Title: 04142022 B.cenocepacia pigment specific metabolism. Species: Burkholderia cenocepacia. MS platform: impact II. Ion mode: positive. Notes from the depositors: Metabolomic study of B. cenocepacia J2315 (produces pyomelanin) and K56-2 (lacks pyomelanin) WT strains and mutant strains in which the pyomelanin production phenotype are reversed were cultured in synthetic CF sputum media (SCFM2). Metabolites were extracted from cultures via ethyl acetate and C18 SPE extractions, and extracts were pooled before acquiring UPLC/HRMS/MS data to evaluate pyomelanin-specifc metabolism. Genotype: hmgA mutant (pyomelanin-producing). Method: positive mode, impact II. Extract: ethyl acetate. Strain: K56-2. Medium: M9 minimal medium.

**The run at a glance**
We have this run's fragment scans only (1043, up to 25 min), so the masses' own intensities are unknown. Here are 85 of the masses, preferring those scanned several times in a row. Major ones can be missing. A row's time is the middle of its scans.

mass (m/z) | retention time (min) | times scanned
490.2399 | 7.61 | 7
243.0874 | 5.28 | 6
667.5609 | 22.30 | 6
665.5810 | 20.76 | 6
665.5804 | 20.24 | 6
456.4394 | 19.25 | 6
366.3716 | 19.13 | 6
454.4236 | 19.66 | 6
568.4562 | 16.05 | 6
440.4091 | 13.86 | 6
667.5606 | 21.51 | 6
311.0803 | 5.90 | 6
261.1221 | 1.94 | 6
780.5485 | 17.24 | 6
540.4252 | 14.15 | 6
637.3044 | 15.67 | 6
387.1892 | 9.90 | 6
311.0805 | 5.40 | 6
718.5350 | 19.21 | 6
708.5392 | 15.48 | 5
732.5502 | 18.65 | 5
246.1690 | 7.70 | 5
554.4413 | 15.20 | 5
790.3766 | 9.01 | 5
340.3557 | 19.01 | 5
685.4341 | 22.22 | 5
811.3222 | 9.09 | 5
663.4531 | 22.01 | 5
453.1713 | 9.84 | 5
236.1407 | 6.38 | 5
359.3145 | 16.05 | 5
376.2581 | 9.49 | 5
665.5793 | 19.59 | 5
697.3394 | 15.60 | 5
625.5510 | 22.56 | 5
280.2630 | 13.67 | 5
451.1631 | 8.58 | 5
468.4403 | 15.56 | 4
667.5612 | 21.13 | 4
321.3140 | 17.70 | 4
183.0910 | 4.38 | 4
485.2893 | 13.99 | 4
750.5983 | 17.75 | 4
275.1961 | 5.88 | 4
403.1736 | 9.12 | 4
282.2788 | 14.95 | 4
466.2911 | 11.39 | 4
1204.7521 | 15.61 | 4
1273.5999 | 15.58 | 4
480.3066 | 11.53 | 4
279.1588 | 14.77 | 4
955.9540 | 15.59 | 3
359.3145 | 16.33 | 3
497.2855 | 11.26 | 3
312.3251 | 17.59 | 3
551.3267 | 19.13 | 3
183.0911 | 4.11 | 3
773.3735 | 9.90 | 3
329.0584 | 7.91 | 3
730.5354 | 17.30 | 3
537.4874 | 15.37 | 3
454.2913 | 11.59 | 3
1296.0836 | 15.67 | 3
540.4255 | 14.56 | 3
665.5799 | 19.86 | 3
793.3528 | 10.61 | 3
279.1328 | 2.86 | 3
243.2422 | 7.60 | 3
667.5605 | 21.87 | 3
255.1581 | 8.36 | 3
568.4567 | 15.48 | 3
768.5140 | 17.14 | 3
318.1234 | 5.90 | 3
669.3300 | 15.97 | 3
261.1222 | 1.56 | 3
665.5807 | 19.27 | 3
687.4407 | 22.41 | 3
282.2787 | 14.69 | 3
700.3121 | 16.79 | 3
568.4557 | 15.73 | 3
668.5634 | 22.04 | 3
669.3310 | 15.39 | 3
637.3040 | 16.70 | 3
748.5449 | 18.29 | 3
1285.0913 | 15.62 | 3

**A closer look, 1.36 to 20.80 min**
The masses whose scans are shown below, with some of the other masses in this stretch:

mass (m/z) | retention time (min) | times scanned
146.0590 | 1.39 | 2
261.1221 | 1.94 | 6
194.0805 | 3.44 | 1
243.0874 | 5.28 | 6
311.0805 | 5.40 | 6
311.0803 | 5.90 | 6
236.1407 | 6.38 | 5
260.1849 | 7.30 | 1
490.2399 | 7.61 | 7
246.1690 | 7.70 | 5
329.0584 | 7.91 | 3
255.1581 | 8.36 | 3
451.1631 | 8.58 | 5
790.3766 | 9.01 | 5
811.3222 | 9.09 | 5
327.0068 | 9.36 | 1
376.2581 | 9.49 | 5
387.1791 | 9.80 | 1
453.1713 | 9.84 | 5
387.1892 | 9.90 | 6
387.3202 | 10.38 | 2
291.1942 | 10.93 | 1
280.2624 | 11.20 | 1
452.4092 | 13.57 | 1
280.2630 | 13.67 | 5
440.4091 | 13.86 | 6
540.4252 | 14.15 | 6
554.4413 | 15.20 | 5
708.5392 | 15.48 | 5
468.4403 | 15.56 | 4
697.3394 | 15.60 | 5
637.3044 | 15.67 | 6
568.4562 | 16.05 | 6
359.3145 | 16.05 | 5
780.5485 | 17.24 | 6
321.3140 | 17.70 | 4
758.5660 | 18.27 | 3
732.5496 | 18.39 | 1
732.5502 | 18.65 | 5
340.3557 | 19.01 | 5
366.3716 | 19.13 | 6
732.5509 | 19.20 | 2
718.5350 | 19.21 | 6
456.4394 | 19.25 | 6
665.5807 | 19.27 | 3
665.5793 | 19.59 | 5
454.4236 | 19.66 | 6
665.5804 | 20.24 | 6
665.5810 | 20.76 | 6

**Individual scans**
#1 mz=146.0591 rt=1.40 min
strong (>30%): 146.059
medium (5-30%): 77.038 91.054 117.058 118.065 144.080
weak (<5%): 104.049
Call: The ion is C9H8NO+. Likely class: Indoles and derivatives.
Peak assignments: 146.059: C9H8NO+ (precursor) | 118.065: C8H8N+ loss of CO | 104.049: C7H6N+ loss of C2H2O | 91.054: C7H7+ loss of C2HNO | 77.038: C6H5+ loss of C3H3NO

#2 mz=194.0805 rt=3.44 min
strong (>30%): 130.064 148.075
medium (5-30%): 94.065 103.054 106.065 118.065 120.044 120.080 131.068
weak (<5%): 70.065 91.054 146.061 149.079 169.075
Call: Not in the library, but it fragments like 2-oxo-1,2,3,4-tetrahydroquinoline-4-carboxylic acid (O=C1CC(C(=O)O)c2ccccc2N1) offset by +2.0157 = +H2. (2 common, 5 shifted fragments) Formula C10H11NO3, [M+H]+. The link is tentative.
Peak assignments: 148.075: C9H10NO+ loss of CH2O2 | 146.061: C9H8NO+ loss of CH4O2 | 130.064: C9H8N+ loss of CH2O2 + H2O | 120.080: C8H10N+ loss of C2H2O3 | 118.065: C8H8N+ loss of C2H4O3 | 106.065: C7H8N+ loss of C3H4O3 | 103.054: C8H7+ loss of C2H5NO3 | 94.065: C6H8N+ | 91.054: C7H7+

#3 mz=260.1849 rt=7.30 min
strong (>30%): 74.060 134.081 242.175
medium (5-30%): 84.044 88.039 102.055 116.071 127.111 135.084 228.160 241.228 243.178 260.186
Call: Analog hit: Thr-C8:0 | CCCCCCCC(=O)NC(C(=O)O)C(C)O | [M+H]+ | delta +14.0157 | +CH2. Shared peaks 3, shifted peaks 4. Formula C13H25NO4, [M+H]+. The formula is firmer than the structure.
Peak assignments: 260.186: C13H26NO4+ (precursor) | 242.175: C13H24NO3+ loss of H2O | 228.160: C12H22NO3+ loss of CH4O | 134.081: C5H12NO3+ | 127.111: C8H15O+ | 116.071: C5H10NO2+ | 102.055: C4H8NO2+ | 88.039: C3H6NO2+ | 84.044: C4H6NO+ | 74.060: C3H8NO+

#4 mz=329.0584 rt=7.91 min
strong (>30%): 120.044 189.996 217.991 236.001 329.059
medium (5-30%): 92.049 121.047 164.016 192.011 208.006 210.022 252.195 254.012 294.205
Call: Likely formula C16H12N2O4S ([M+H]+, ion C16H13N2O4S+).
Peak assignments: 329.059: C16H13N2O4S+ (precursor) | 236.001: C10H6NO4S+ loss of C6H7N | 210.022: C9H8NO3S+ | 208.006: C9H6NO3S+ | 192.011: C9H6NO2S+ | 164.016: C8H6NOS+ | 120.044: C7H6NO+ | 92.049: C6H6N+

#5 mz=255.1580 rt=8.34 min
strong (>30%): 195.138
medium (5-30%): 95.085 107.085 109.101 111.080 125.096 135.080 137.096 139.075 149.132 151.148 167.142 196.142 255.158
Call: The ion is C14H23O4+.
Peak assignments: 255.158: C14H23O4+ (precursor) | 195.138: C12H19O2+ loss of C2H4O2 | 167.142: C11H19O+ loss of C3H4O3 | 151.148: C11H19+ | 149.132: C11H17+ | 139.075: C8H11O2+ | 137.096: C9H13O+ | 135.080: C9H11O+ | 125.096: C8H13O+ | 111.080: C7H11O+ | 109.101: C8H13+ | 107.085: C8H11+ | 95.085: C7H11+

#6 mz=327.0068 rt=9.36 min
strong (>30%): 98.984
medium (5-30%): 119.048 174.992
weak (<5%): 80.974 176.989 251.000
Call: Tentative composition C9H19Cl3O4P+.
Possible structures for C9H18Cl3O4P [M+H]+ (probability): Tris(2-chloropropyl) phosphate, CC(Cl)COP(=O)(OCC(C)Cl)OCC(C)Cl 0.38 | Tris(1-chloro-2-propyl)phosphate, CC(CCl)OP(=O)(OC(C)CCl)OC(C)CCl 0.17 | bis(1-chloropropan-2-yl) 2-chloropropyl phosphate, CC(Cl)COP(=O)(OC(C)CCl)OC(C)CCl 0.06 | 1-chloropropan-2-yl bis(2-chloropropyl) phosphate, CC(Cl)COP(=O)(OCC(C)Cl)OC(C)CCl 0.04 | Tris(3-chloropropyl) phosphate, O=P(OCCCCl)(OCCCCl)OCCCCl 0.04 | not listed 0.31

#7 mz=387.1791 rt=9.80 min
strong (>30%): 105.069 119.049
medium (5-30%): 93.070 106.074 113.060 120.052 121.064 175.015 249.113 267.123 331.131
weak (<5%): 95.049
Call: Likely formula C22H26O6 ([M+H]+, ion C22H27O6+).
Peak assignments: 267.123: C14H19O5+ | 249.113: C14H17O4+ | 121.064: C8H9O+ | 119.049: C8H7O+ | 113.060: C6H9O2+ | 105.069: C8H9+ | 95.049: C6H7O+ | 93.070: C7H9+

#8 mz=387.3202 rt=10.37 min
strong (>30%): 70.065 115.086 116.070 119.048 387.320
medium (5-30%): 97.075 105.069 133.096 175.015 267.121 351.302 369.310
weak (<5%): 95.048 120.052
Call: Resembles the [M+H]+ spectrum of FA 16:1 amide of ornithine (m/z 369.3112); the precursor differs by +H2O. (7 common, 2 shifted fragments) Ion formula C21H43N2O4+. The scaffold is a hypothesis.
Peak assignments: 387.320: C21H43N2O4+ (precursor) | 369.310: C21H41N2O3+ loss of H2O | 351.302: C21H39N2O2+ loss of 2 H2O | 133.096: C5H13N2O2+ | 116.070: C5H10NO2+ | 115.086: C5H11N2O+ | 105.069: C8H9+ | 97.075: C5H9N2+ | 70.065: C4H8N+

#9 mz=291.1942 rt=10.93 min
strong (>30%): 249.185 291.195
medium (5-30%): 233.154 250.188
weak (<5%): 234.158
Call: The ion is C18H27O3+.
Possible structures (probability): COC(=O)CC(O)c1cc(C(C)(C)C)c(O)c(C(C)(C)C)c1 as [M+H-H2O]+ 0.08 | 1-(3,5-ditert-butyl-4-hydroxyphenyl)butane-1,3-dione, CC(=O)CC(=O)c1cc(C(C)(C)C)c(O)c(C(C)(C)C)c1 as [M+H]+ 0.05 | not listed 0.87
Peak assignments: 291.195: C18H27O3+ (precursor) | 249.185: C16H25O2+ loss of C2H2O | 233.154: C15H21O2+ loss of C3H6O

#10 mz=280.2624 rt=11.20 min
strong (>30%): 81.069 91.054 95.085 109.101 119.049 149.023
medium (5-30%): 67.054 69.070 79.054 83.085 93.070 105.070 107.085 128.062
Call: The ion is C18H34NO+.
Peak assignments: 109.101: C8H13+ | 107.085: C8H11+ | 105.070: C8H9+ | 95.085: C7H11+ | 93.070: C7H9+ | 91.054: C7H7+ | 83.085: C6H11+ | 81.069: C6H9+ | 79.054: C6H7+ | 69.070: C5H9+ | 67.054: C5H7+

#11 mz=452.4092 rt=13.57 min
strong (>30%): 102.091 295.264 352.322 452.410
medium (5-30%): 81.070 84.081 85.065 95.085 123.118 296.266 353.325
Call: Ranked ion formulas (unconfirmed): C28H54NO3+, score 0.81. Top candidate: [M+H]+ of C28H53NO3. If C28H54NO3+: assigned product ions: 352.322 C22H42NO2+, 295.264 C19H35O2+, 123.118 C9H15+, 102.091 C5H12NO+, 95.085 C7H11+, 85.065 C5H9O+, 84.081 C5H10N+, 81.070 C6H9+.

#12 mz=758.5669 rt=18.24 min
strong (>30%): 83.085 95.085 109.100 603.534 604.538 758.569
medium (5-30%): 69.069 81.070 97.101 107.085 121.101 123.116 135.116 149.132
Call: Tentative composition C42H81NO8P+.
Peak assignments: 758.569: C42H81NO8P+ (precursor) | 603.534: C39H71O4+ | 149.132: C11H17+ | 135.116: C10H15+ | 123.116: C9H15+ | 121.101: C9H13+ | 109.100: C8H13+ | 107.085: C8H11+ | 97.101: C7H13+ | 95.085: C7H11+ | 83.085: C6H11+ | 81.070: C6H9+ | 69.069: C5H9+

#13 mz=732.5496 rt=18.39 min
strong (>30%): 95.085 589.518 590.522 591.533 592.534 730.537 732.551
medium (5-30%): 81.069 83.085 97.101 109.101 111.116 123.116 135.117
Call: Fragments are those of a phosphatidylethanolamine. Mass fits PE 35:1, C40H78NO8P, as [M+H]+. Only the total of carbons and double bonds is known.
Peak assignments: 732.551: C40H79NO8P+ (precursor) | 591.533: C38H71O4+ | 589.518: C38H69O4+ | 135.117: C10H15+ | 123.116: C9H15+ | 111.116: C8H15+ | 109.101: C8H13+ | 97.101: C7H13+ | 95.085: C7H11+ | 83.085: C6H11+ | 81.069: C6H9+

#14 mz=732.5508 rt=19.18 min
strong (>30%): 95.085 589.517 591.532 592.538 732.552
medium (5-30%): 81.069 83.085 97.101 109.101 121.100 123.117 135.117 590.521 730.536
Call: Fragments are those of a phosphatidylethanolamine. Mass fits PE 35:1, C40H78NO8P, as [M+H]+. Sum composition; the individual chains are not resolved.
Peak assignments: 732.552: C40H79NO8P+ (precursor) | 591.532: C38H71O4+ | 589.517: C38H69O4+ | 135.117: C10H15+ | 123.117: C9H15+ | 121.100: C9H13+ | 109.101: C8H13+ | 97.101: C7H13+ | 95.085: C7H11+ | 83.085: C6H11+ | 81.069: C6H9+

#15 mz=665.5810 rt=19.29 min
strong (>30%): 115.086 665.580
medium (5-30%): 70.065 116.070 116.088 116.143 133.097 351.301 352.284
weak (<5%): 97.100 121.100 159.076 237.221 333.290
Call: The ion is C40H77N2O5+.
Peak assignments: 665.580: C40H77N2O5+ (precursor) | 352.284: C21H38NO3+ | 351.301: C21H39N2O2+ | 237.221: C16H29O+ | 133.097: C5H13N2O2+ | 116.143: C7H18N+ | 116.070: C5H10NO2+ | 115.086: C5H11N2O+ | 70.065: C4H8N+

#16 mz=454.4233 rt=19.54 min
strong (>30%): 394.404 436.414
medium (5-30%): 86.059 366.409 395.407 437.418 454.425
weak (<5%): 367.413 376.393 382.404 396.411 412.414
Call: Likely formula C28H55NO3 ([M+H]+, ion C28H56NO3+).
Possible structures for C28H55NO3 [M+H]+ (probability): CCCCCCCCCCCCCCCCCCCCCCCC(=O)C(CO)NC(C)=O (in silico) 0.12 | not listed 0.88
Peak assignments: 454.425: C28H56NO3+ (precursor) | 436.414: C28H54NO2+ loss of H2O | 394.404: C26H52NO+ loss of C2H4O2 | 376.393: C26H50N+ loss of C2H6O3 | 366.409: C25H52N+ loss of C3H4O3 | 86.059: C4H8NO+

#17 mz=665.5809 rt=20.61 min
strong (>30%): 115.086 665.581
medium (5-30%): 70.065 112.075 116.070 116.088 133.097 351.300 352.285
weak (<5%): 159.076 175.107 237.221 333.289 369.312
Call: Likely formula C40H76N2O5 ([M+H]+, ion C40H77N2O5+).
Possible structures for C40H76N2O5 [M+H]+ (probability): CCCCCCCCCCCCCC(CC(=O)NC(CCCN)C(=O)O)OC(=O)CCCCCCCCCC1CC1CCCCCC 0.47 | CCCCCCCCCC=CCCCCCCCC(=O)OC(CCCCCCCC)CCCCCCC(=O)NC(CCCN)C(=O)O 0.12 | CCCCCCC=CCCCCCCCC(=O)OC(CCCCCCCCCC)CCCCCCCC(=O)NC(CCCN)C(=O)O 0.03 | not listed 0.38
Peak assignments: 665.581: C40H77N2O5+ (precursor) | 352.285: C21H38NO3+ | 351.300: C21H39N2O2+ | 159.076: C6H11N2O3+ | 133.097: C5H13N2O2+ | 116.070: C5H10NO2+ | 115.086: C5H11N2O+ | 112.075: C6H10NO+ | 70.065: C4H8N+

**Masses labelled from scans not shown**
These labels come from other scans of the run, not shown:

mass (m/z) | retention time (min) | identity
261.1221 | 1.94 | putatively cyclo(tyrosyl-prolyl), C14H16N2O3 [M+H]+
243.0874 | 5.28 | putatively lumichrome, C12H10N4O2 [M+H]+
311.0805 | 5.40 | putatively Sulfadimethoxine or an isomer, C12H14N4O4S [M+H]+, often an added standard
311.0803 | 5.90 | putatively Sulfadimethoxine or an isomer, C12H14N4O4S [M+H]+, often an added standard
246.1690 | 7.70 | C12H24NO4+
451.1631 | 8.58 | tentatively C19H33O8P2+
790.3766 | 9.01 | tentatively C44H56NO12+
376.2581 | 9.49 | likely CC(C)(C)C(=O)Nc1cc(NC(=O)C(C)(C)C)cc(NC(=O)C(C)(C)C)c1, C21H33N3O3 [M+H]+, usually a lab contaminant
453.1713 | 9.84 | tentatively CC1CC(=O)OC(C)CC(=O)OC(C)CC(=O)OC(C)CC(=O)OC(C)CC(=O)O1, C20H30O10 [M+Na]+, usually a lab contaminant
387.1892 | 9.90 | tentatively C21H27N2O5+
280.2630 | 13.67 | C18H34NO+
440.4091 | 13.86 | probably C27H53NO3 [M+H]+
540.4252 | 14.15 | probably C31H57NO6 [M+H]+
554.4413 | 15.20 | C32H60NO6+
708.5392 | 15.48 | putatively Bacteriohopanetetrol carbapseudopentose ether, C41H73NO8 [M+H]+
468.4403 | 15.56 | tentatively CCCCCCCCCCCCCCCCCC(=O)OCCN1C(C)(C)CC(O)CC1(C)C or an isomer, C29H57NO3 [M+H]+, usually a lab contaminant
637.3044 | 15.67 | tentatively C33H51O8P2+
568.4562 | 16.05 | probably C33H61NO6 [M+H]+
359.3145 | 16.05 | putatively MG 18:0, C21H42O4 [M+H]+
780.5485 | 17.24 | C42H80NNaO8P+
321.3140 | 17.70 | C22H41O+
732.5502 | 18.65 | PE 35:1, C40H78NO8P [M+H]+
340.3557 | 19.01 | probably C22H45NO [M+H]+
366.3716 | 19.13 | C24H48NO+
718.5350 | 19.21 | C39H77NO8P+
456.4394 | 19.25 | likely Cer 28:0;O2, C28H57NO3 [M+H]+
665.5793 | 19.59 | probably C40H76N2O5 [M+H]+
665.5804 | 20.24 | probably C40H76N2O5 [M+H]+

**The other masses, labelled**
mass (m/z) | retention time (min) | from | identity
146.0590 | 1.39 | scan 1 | C9H8NO+
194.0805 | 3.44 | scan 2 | probably C10H11NO3 [M+H]+
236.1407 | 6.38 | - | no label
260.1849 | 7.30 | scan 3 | probably C13H25NO4 [M+H]+
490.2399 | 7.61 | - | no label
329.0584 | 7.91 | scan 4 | probably C16H12N2O4S [M+H]+
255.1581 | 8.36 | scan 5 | C14H23O4+
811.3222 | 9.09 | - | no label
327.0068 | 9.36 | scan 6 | tentatively C9H19Cl3O4P+
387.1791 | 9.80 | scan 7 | probably C22H26O6 [M+H]+
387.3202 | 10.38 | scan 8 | C21H43N2O4+
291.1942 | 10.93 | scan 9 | C18H27O3+
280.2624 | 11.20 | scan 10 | C18H34NO+
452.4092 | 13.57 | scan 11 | no label
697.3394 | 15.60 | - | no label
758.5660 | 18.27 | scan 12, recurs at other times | tentatively C42H81NO8P+ (perhaps background, or a peak's tail)
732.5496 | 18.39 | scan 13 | PE 35:1, C40H78NO8P [M+H]+
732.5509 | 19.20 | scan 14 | PE 35:1, C40H78NO8P [M+H]+
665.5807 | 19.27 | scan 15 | C40H77N2O5+
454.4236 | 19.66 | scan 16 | probably C28H55NO3 [M+H]+
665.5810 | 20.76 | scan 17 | probably C40H76N2O5 [M+H]+